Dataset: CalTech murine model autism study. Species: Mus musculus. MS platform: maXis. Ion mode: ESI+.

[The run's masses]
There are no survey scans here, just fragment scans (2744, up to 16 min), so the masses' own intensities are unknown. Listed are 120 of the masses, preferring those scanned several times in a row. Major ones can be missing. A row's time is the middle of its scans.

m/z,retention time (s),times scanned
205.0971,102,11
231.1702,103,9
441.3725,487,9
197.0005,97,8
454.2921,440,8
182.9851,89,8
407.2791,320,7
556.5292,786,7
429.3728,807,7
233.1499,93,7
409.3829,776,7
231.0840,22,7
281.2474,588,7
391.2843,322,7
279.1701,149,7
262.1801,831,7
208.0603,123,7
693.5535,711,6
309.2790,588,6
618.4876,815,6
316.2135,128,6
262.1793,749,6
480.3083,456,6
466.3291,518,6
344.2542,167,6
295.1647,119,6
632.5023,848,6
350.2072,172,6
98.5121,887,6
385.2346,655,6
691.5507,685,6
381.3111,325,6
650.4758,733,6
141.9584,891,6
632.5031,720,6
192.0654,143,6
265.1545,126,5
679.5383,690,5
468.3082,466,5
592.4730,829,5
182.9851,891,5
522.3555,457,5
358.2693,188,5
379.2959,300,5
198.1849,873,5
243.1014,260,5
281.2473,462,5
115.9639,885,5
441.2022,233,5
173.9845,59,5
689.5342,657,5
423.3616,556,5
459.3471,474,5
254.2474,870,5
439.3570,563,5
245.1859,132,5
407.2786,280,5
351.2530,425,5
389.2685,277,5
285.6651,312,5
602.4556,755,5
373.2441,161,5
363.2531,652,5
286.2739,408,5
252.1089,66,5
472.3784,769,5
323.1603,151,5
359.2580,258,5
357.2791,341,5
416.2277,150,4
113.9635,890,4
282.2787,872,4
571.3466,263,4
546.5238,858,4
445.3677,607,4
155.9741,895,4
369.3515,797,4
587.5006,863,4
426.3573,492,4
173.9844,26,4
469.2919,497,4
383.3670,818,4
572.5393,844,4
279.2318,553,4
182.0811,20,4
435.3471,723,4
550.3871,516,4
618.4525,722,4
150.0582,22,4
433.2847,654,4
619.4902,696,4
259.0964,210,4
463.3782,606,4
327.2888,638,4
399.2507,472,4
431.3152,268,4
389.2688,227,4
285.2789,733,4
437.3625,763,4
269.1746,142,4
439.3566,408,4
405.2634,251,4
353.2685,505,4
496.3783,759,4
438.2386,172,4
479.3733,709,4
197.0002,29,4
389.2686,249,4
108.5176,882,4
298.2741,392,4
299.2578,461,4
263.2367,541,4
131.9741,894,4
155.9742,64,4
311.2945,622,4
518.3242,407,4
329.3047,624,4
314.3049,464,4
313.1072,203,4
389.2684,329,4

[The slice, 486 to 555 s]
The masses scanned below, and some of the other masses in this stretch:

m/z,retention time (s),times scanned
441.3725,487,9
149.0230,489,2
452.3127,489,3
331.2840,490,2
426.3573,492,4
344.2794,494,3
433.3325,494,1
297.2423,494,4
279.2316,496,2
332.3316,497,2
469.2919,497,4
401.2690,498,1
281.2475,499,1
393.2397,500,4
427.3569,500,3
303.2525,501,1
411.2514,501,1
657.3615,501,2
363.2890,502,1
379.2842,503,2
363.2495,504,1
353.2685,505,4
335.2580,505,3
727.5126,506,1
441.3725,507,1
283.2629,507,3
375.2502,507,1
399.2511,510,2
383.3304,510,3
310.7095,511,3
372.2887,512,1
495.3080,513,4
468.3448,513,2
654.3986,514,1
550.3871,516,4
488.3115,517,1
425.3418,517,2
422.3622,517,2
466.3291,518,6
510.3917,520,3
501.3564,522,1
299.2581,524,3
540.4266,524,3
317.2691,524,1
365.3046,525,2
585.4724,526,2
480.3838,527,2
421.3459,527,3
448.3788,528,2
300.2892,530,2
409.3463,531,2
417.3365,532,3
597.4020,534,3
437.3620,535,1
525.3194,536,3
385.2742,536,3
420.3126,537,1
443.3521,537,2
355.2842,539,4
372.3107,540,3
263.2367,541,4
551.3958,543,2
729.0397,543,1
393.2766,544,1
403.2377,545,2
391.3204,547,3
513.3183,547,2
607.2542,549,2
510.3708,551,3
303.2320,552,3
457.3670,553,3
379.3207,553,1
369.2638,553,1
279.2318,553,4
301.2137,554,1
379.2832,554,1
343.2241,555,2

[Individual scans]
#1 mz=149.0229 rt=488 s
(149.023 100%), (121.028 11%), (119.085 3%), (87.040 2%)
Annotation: Composition C8H5O3+; not identified further. Possibly formed in the source.

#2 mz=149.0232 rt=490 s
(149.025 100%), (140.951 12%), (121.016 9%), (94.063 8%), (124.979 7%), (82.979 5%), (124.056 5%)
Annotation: Best ion formula, uncertain: C8H5O3+.

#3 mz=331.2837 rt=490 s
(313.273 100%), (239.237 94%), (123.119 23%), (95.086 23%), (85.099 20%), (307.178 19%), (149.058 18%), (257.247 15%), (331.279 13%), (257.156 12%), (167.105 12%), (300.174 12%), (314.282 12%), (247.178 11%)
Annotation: Assigned product ions: 313.273 C19H37O3+, 257.247 C16H33O2+, 239.237 C16H31O+, 95.086 C7H11+. A weak lead: MG 16:0, C19H38O4, [M+H]+.

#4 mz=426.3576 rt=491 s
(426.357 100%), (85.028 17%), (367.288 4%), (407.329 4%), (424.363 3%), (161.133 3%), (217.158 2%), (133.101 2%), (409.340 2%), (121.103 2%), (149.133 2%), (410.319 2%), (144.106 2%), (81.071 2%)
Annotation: Fragment formulas: 217.158 C15H21O+, 85.028 C4H5O2+. Composition C25H48NO4+; not identified further. Likely class: Fatty Acyls.

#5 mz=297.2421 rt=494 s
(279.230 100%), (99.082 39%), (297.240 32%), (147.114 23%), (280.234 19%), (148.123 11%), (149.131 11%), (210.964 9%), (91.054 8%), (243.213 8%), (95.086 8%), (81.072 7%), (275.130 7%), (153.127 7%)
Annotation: Composition C18H33O3+; not identified further. A better scan would help confirm this.

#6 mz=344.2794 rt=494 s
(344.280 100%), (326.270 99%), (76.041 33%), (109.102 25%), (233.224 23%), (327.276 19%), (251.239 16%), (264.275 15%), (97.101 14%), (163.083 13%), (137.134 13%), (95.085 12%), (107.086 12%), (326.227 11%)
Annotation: Assigned product ions: 109.102 C8H13+, 107.086 C8H11+, 97.101 C7H13+, 95.085 C7H11+. Composition C19H38NO4+; not identified further.

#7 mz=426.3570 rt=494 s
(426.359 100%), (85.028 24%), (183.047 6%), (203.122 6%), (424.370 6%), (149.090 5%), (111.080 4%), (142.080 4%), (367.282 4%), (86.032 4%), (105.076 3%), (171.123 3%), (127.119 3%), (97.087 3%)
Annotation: Composition C25H48NO4+; not identified further. A better scan would help confirm this.

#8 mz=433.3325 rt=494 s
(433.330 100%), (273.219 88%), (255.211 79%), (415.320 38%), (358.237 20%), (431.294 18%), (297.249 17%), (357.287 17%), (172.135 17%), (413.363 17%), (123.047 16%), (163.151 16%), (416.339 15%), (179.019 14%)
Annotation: Composition C27H45O4+; not identified further. A better scan would help confirm this.

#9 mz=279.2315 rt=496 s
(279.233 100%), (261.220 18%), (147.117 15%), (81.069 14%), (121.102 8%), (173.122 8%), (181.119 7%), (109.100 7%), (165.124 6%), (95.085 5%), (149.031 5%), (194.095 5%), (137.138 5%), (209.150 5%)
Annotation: Fragments: 147.117 C11H15+, 121.102 C9H13+, 109.100 C8H13+, 81.069 C6H9+. Composition C18H31O2+; not identified further.

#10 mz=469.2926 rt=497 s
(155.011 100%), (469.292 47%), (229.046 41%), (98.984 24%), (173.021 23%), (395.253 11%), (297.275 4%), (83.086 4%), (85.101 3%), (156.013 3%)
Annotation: Lipid LPG O-16:1 (C22H45O8P, [M+H]+); chains and positions are not fixed.

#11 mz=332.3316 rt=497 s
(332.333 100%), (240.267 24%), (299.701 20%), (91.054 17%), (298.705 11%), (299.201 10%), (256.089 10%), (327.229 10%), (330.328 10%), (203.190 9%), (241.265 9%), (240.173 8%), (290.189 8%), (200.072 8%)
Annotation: Best ion formula, uncertain: C23H42N+.

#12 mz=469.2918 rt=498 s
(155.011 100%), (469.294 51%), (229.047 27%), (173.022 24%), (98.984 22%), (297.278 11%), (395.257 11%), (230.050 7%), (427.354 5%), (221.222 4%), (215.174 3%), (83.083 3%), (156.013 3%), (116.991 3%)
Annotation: Fragments: 229.047 C6H14O7P+, 173.022 C3H10O6P+, 155.011 C3H8O5P+. Lipid LPG O-16:1 (C22H45O8P, [M+H]+); chains and positions are not fixed.

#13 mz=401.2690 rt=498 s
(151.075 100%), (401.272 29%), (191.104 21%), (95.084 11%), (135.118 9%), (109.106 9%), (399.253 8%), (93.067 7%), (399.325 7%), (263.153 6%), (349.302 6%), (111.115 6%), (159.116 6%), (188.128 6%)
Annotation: Ion C25H37O4+, likely [M+H]+ of C25H36O4; structure open. A better scan would help confirm this.
Possible structures for C25H36O4 [M+H]+ (probability):
- 11'-carboxy-gamma-tocotrienol, CC(=CCCC1(C)CCc2cc(O)c(C)c(C)c2O1)CCC=C(C)CCC(=O)O, p=31%
- other, p=69%

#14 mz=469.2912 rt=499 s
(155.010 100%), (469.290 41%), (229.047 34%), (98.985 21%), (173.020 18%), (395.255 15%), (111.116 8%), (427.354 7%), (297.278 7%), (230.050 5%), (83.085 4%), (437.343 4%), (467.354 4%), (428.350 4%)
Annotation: Assigned ions: 395.255 C19H40O6P+, 297.278 C19H37O2+, 229.047 C6H14O7P+, 173.020 C3H10O6P+, 155.010 C3H8O5P+, 111.116 C8H15+. Lipid LPG O-16:1 (C22H45O8P, [M+H]+); chains and positions are not fixed.

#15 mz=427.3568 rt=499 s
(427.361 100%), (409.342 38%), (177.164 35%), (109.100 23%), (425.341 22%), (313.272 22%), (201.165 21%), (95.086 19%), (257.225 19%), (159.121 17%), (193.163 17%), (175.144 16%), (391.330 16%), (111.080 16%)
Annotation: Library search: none. No formula scored well. By mass alone: 111.080 C7H11O+.

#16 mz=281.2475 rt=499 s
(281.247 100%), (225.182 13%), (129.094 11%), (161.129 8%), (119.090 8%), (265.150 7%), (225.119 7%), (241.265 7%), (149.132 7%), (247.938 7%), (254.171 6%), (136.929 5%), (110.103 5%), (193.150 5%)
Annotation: Best ion formula, uncertain: C18H33O2+.

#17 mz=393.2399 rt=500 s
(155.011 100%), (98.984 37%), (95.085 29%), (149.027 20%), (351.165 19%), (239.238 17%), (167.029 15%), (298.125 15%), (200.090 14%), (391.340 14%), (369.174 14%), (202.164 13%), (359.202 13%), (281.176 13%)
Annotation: Assigned ions: 155.011 C3H8O5P+, 98.984 H4O4P+. Best ion formula, uncertain: C19H38O6P+.

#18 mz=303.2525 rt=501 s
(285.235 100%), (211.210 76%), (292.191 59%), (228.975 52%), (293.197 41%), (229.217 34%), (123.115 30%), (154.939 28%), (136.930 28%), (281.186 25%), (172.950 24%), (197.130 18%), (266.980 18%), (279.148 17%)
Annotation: Best ion formula, uncertain: C17H35O4+. Much of the strong signal is not assigned to this ion.

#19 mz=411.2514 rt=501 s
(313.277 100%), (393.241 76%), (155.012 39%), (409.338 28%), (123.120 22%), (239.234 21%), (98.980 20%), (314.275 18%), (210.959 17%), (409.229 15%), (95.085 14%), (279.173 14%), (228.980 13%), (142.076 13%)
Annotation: Best ion formula, uncertain: C19H40O7P+. Much of the strong signal is not assigned to this ion.

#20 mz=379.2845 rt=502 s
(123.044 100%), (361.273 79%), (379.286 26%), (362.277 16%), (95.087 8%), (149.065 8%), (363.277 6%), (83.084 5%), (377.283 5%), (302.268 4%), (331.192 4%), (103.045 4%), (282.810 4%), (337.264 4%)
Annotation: Ion C23H39O4+, likely [M+H]+ of C23H38O4; structure open. A better scan would help confirm this.

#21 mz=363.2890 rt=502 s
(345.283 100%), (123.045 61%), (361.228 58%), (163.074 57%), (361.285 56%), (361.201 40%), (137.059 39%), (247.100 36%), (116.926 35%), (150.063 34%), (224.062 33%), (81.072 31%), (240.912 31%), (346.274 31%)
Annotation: Best ion formula, uncertain: C23H39O3+. Possibly formed in the source.

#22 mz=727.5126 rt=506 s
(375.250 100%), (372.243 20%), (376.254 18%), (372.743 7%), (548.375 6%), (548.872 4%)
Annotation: Composition C42H72NaO8+; not identified further.

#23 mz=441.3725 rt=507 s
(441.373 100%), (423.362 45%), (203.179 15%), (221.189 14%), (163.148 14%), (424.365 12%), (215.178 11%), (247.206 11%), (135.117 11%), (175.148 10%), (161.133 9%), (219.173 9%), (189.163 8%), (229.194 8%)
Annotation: Assigned ions: 423.362 C30H47O+, 203.179 C15H23+. Composition C30H49O2+; not identified further. Likely class: Prenol lipids.

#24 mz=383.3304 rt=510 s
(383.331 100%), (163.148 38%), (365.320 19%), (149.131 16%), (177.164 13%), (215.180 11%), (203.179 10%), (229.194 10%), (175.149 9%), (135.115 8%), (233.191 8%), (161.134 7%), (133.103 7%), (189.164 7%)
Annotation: Assigned product ions: 365.320 C27H41+, 163.148 C12H19+. Composition C27H43O+; not identified further.

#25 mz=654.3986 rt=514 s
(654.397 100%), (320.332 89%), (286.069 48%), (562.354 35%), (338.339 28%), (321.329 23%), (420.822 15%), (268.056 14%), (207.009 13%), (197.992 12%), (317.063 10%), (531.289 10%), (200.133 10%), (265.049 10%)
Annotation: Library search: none. No formula scored well.

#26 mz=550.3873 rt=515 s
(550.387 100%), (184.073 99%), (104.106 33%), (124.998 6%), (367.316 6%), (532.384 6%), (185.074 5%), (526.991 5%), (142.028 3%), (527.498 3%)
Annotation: Assigned product ions: 184.073 C5H15NO4P+, 104.106 C5H14NO+. lysophosphatidylcholine; LPC 20:1; C28H56NO7P; [M+H]+.

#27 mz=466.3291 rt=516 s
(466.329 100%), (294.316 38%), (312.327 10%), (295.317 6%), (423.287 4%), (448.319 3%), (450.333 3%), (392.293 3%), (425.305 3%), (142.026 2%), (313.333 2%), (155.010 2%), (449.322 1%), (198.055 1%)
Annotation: Fragment formulas: 448.319 C23H47NO5P+, 423.287 C21H44O6P+, 392.293 C20H43NO4P+, 312.327 C20H42NO+, 294.316 C20H40N+, 142.026 C2H9NO4P+. Ion C23H49NO6P+, likely [M+H]+ of C23H48NO6P; structure open. Likely class: Glycerophospholipids.

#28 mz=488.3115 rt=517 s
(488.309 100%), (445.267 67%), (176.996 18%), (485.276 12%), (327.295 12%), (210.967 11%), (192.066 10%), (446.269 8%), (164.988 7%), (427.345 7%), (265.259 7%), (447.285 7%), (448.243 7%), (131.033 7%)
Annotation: Appears at about the same time as scan 27, and the two masses fit one molecule, C23H48NO6P, as [M+H]+ there and [M+Na]+ here. A weak lead: LPE O-18:1, C23H48NO6P, [M+Na]+.

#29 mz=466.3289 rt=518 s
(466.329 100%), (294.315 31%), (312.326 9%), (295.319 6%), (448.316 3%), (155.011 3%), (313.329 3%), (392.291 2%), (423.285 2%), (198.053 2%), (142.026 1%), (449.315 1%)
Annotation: Appears at about the same time as scan 28, and the two masses fit one molecule, C23H48NO6P, as [M+Na]+ there and [M+H]+ here. That would make the ion C23H49NO6P+.
Possible structures for C23H48NO6P [M+H]+ (probability):
- CCCCCCCCC=CCCCCCCCCNCCOP(=O)(O)OCC(O)CO (in silico), p=9%
- other, p=91%

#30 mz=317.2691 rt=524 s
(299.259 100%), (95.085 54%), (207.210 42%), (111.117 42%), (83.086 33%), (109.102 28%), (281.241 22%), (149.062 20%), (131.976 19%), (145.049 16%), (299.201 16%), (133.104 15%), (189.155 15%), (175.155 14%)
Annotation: Fragments: 299.259 C18H35O3+, 207.210 C15H27+, 111.117 C8H15+, 109.102 C8H13+, 95.085 C7H11+, 83.086 C6H11+. Best ion formula, uncertain: C18H37O4+.

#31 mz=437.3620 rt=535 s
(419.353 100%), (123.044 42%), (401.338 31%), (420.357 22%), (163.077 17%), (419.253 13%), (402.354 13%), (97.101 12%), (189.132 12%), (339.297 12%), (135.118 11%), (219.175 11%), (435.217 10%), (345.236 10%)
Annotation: Assigned product ions: 419.353 C27H47O3+, 123.044 C7H7O2+, 97.101 C7H13+. Composition C27H49O4+; not identified further.

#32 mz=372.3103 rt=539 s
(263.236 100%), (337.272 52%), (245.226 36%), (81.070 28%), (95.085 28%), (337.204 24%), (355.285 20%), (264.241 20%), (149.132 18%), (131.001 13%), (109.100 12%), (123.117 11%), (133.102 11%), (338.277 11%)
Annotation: Peaks explained: 355.285 C21H39O4+, 245.226 C18H29+, 149.132 C11H17+, 109.100 C8H13+, 95.085 C7H11+, 81.070 C6H9+. Composition C21H42NO4+; not identified further.

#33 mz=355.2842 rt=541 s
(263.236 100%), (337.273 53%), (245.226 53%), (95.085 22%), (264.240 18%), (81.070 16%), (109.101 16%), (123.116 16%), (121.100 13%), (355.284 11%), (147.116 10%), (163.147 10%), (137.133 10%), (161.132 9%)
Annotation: Assigned ions: 337.273 C21H37O3+, 263.236 C18H31O+. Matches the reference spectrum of MG 18:2: C21H38O4, ion [M+H]+.

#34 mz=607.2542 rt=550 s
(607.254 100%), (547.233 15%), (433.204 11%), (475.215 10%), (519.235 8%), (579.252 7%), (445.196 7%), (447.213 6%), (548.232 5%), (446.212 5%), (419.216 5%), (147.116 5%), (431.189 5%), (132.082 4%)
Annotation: Best ion formula, uncertain: C35H35N4O6+. A better scan would help confirm this.

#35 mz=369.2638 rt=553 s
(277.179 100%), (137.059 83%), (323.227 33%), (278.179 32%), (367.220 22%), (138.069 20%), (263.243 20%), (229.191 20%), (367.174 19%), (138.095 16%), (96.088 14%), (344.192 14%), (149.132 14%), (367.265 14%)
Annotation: Best ion formula, uncertain: C21H37O5+. A better scan would help confirm this. Much of the strong signal is not assigned to this ion.

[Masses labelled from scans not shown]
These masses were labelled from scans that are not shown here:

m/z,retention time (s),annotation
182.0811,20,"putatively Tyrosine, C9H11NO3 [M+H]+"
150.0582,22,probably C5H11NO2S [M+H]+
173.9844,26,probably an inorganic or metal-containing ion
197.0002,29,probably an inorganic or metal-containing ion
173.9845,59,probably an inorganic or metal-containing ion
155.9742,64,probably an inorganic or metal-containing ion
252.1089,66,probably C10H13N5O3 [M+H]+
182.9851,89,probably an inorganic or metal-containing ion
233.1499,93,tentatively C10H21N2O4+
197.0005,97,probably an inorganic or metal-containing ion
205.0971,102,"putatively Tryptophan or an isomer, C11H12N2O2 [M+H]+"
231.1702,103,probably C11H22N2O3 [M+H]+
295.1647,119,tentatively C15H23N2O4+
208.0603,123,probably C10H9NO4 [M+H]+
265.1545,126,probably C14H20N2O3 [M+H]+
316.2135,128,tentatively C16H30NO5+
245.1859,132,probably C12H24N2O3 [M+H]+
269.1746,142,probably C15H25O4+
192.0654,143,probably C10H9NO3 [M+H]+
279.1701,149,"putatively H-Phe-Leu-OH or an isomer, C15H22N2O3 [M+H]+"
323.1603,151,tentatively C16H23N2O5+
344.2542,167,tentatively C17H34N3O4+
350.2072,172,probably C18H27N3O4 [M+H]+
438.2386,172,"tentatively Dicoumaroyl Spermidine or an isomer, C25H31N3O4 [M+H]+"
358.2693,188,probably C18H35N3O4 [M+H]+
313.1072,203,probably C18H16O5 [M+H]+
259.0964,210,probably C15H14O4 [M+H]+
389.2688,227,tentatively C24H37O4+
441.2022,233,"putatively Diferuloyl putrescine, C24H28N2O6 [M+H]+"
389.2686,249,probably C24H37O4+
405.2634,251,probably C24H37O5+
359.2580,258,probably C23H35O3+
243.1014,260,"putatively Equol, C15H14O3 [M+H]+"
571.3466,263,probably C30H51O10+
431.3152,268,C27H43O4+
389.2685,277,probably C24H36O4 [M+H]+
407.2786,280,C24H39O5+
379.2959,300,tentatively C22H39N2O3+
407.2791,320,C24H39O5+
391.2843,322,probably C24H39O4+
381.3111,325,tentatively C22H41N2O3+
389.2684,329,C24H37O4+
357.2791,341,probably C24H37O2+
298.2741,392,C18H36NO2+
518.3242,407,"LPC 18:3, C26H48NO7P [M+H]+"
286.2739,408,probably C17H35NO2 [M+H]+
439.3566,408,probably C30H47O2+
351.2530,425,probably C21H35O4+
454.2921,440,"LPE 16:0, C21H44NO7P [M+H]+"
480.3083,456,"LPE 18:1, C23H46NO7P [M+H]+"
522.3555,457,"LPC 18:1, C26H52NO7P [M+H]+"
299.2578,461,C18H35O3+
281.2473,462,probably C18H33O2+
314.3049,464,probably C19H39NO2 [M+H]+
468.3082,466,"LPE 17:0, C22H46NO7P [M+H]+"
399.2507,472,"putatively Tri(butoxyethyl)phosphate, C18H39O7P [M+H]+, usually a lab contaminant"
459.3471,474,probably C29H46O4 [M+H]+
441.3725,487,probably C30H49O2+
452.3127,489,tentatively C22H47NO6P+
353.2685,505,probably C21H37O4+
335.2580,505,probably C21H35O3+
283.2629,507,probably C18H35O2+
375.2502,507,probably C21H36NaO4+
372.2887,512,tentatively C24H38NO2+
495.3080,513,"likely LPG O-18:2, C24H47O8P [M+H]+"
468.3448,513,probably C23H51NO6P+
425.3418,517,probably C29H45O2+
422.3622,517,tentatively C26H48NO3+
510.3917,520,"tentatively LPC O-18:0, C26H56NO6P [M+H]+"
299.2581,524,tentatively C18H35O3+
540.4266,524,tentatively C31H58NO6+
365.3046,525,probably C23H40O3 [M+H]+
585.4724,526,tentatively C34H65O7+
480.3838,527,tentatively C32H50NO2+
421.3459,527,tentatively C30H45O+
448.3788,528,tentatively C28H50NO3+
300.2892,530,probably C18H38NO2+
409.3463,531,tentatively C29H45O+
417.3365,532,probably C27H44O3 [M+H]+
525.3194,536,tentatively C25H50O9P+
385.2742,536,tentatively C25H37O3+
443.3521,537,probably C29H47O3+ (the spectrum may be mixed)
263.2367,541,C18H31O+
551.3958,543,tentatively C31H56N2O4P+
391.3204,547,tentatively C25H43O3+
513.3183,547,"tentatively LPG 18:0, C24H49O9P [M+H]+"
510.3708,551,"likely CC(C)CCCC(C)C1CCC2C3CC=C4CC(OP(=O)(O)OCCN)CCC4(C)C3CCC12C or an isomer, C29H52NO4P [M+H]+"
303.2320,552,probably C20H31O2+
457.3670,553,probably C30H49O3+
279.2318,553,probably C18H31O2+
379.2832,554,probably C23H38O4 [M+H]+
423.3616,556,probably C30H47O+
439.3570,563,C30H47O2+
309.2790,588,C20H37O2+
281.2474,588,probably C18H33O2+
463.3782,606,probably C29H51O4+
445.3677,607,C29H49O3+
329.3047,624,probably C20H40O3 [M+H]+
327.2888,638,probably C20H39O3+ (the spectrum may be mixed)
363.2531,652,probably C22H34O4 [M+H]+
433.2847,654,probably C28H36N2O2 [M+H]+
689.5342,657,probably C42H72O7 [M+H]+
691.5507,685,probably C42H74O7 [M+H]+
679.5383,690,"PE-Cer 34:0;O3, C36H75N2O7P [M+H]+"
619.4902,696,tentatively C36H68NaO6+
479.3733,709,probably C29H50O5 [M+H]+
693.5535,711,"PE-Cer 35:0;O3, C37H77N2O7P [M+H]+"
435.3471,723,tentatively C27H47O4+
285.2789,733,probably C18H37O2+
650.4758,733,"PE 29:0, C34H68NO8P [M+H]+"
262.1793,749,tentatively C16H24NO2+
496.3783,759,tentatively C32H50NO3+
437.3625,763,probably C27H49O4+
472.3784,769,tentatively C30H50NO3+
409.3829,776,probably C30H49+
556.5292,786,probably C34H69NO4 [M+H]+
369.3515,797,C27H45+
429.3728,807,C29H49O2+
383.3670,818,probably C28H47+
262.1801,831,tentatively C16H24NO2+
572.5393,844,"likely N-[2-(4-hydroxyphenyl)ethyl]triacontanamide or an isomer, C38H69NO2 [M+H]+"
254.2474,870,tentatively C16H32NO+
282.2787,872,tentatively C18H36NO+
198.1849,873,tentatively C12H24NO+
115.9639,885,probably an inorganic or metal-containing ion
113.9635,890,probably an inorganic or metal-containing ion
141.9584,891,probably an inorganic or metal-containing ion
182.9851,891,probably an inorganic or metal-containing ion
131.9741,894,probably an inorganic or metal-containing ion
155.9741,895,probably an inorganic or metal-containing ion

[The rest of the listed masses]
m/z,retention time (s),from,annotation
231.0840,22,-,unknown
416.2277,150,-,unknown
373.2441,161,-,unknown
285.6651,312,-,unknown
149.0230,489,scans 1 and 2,probably C8H5O3+
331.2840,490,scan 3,"tentatively MG 16:0, C19H38O4 [M+H]+"
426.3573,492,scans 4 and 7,C25H48NO4+
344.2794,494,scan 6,probably C19H38NO4+
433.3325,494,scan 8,probably C27H45O4+
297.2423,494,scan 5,probably C18H33O3+
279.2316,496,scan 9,probably C18H31O2+
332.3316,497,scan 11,tentatively C23H42N+
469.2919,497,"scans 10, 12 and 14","LPG O-16:1, C22H45O8P [M+H]+"
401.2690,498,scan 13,probably C25H36O4 [M+H]+
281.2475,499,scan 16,tentatively C18H33O2+
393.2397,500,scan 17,tentatively C19H38O6P+
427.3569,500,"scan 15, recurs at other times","unknown (perhaps background, or a peak's tail)"
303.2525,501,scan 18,tentatively C17H35O4+ (the spectrum may be mixed)
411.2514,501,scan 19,tentatively C19H40O7P+ (the spectrum may be mixed)
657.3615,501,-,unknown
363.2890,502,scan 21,tentatively C23H39O3+
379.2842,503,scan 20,probably C23H38O4 [M+H]+
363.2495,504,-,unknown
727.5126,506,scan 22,C42H72NaO8+
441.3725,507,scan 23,C30H49O2+
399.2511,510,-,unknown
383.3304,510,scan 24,C27H43O+
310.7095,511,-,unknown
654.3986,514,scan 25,unknown
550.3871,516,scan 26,"LPC 20:1, C28H56NO7P [M+H]+"
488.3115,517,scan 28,"tentatively LPE O-18:1, C23H48NO6P [M+Na]+"
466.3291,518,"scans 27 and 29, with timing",probably [M+H]+ of the molecule that gives 488.3115 (tentatively LPE O-18:1)
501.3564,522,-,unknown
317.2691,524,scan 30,tentatively C18H37O4+
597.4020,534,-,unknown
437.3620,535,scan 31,C27H49O4+
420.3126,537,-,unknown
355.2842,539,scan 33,"putatively MG 18:2, C21H38O4 [M+H]+"
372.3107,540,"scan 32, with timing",probably [M+NH4]+ of the molecule that gives 355.2842 (putatively MG 18:2)
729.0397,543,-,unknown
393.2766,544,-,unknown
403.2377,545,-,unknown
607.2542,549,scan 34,tentatively C35H35N4O6+
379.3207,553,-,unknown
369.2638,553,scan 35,tentatively C21H37O5+ (the spectrum may be mixed)
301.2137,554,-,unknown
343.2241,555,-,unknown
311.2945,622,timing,probably [M+H-H2O]+ of the molecule that gives 329.3047 (C20H40O3)
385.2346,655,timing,probably [M+Na]+ of the molecule that gives 363.2531 (C22H34O4)
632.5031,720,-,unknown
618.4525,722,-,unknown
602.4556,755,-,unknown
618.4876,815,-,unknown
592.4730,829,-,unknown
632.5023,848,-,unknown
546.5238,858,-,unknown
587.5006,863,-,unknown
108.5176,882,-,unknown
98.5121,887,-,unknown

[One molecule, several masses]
- At 517 s, 2 masses probably come from one molecule, tentatively LPE O-18:1 (C23H48NO6P): 488.3115 [M+Na]+ and 466.3291 [M+H]+.
- At 539 s, 2 masses probably come from one molecule, putatively MG 18:2 (C21H38O4): 355.2842 [M+H]+ and 372.3107 [M+NH4]+.
- At 624 s, 2 masses probably come from one molecule, C20H40O3: 329.3047 [M+H]+ and 311.2945 [M+H-H2O]+.
- At 652 s, 2 masses probably come from one molecule, C22H34O4: 363.2531 [M+H]+ and 385.2346 [M+Na]+.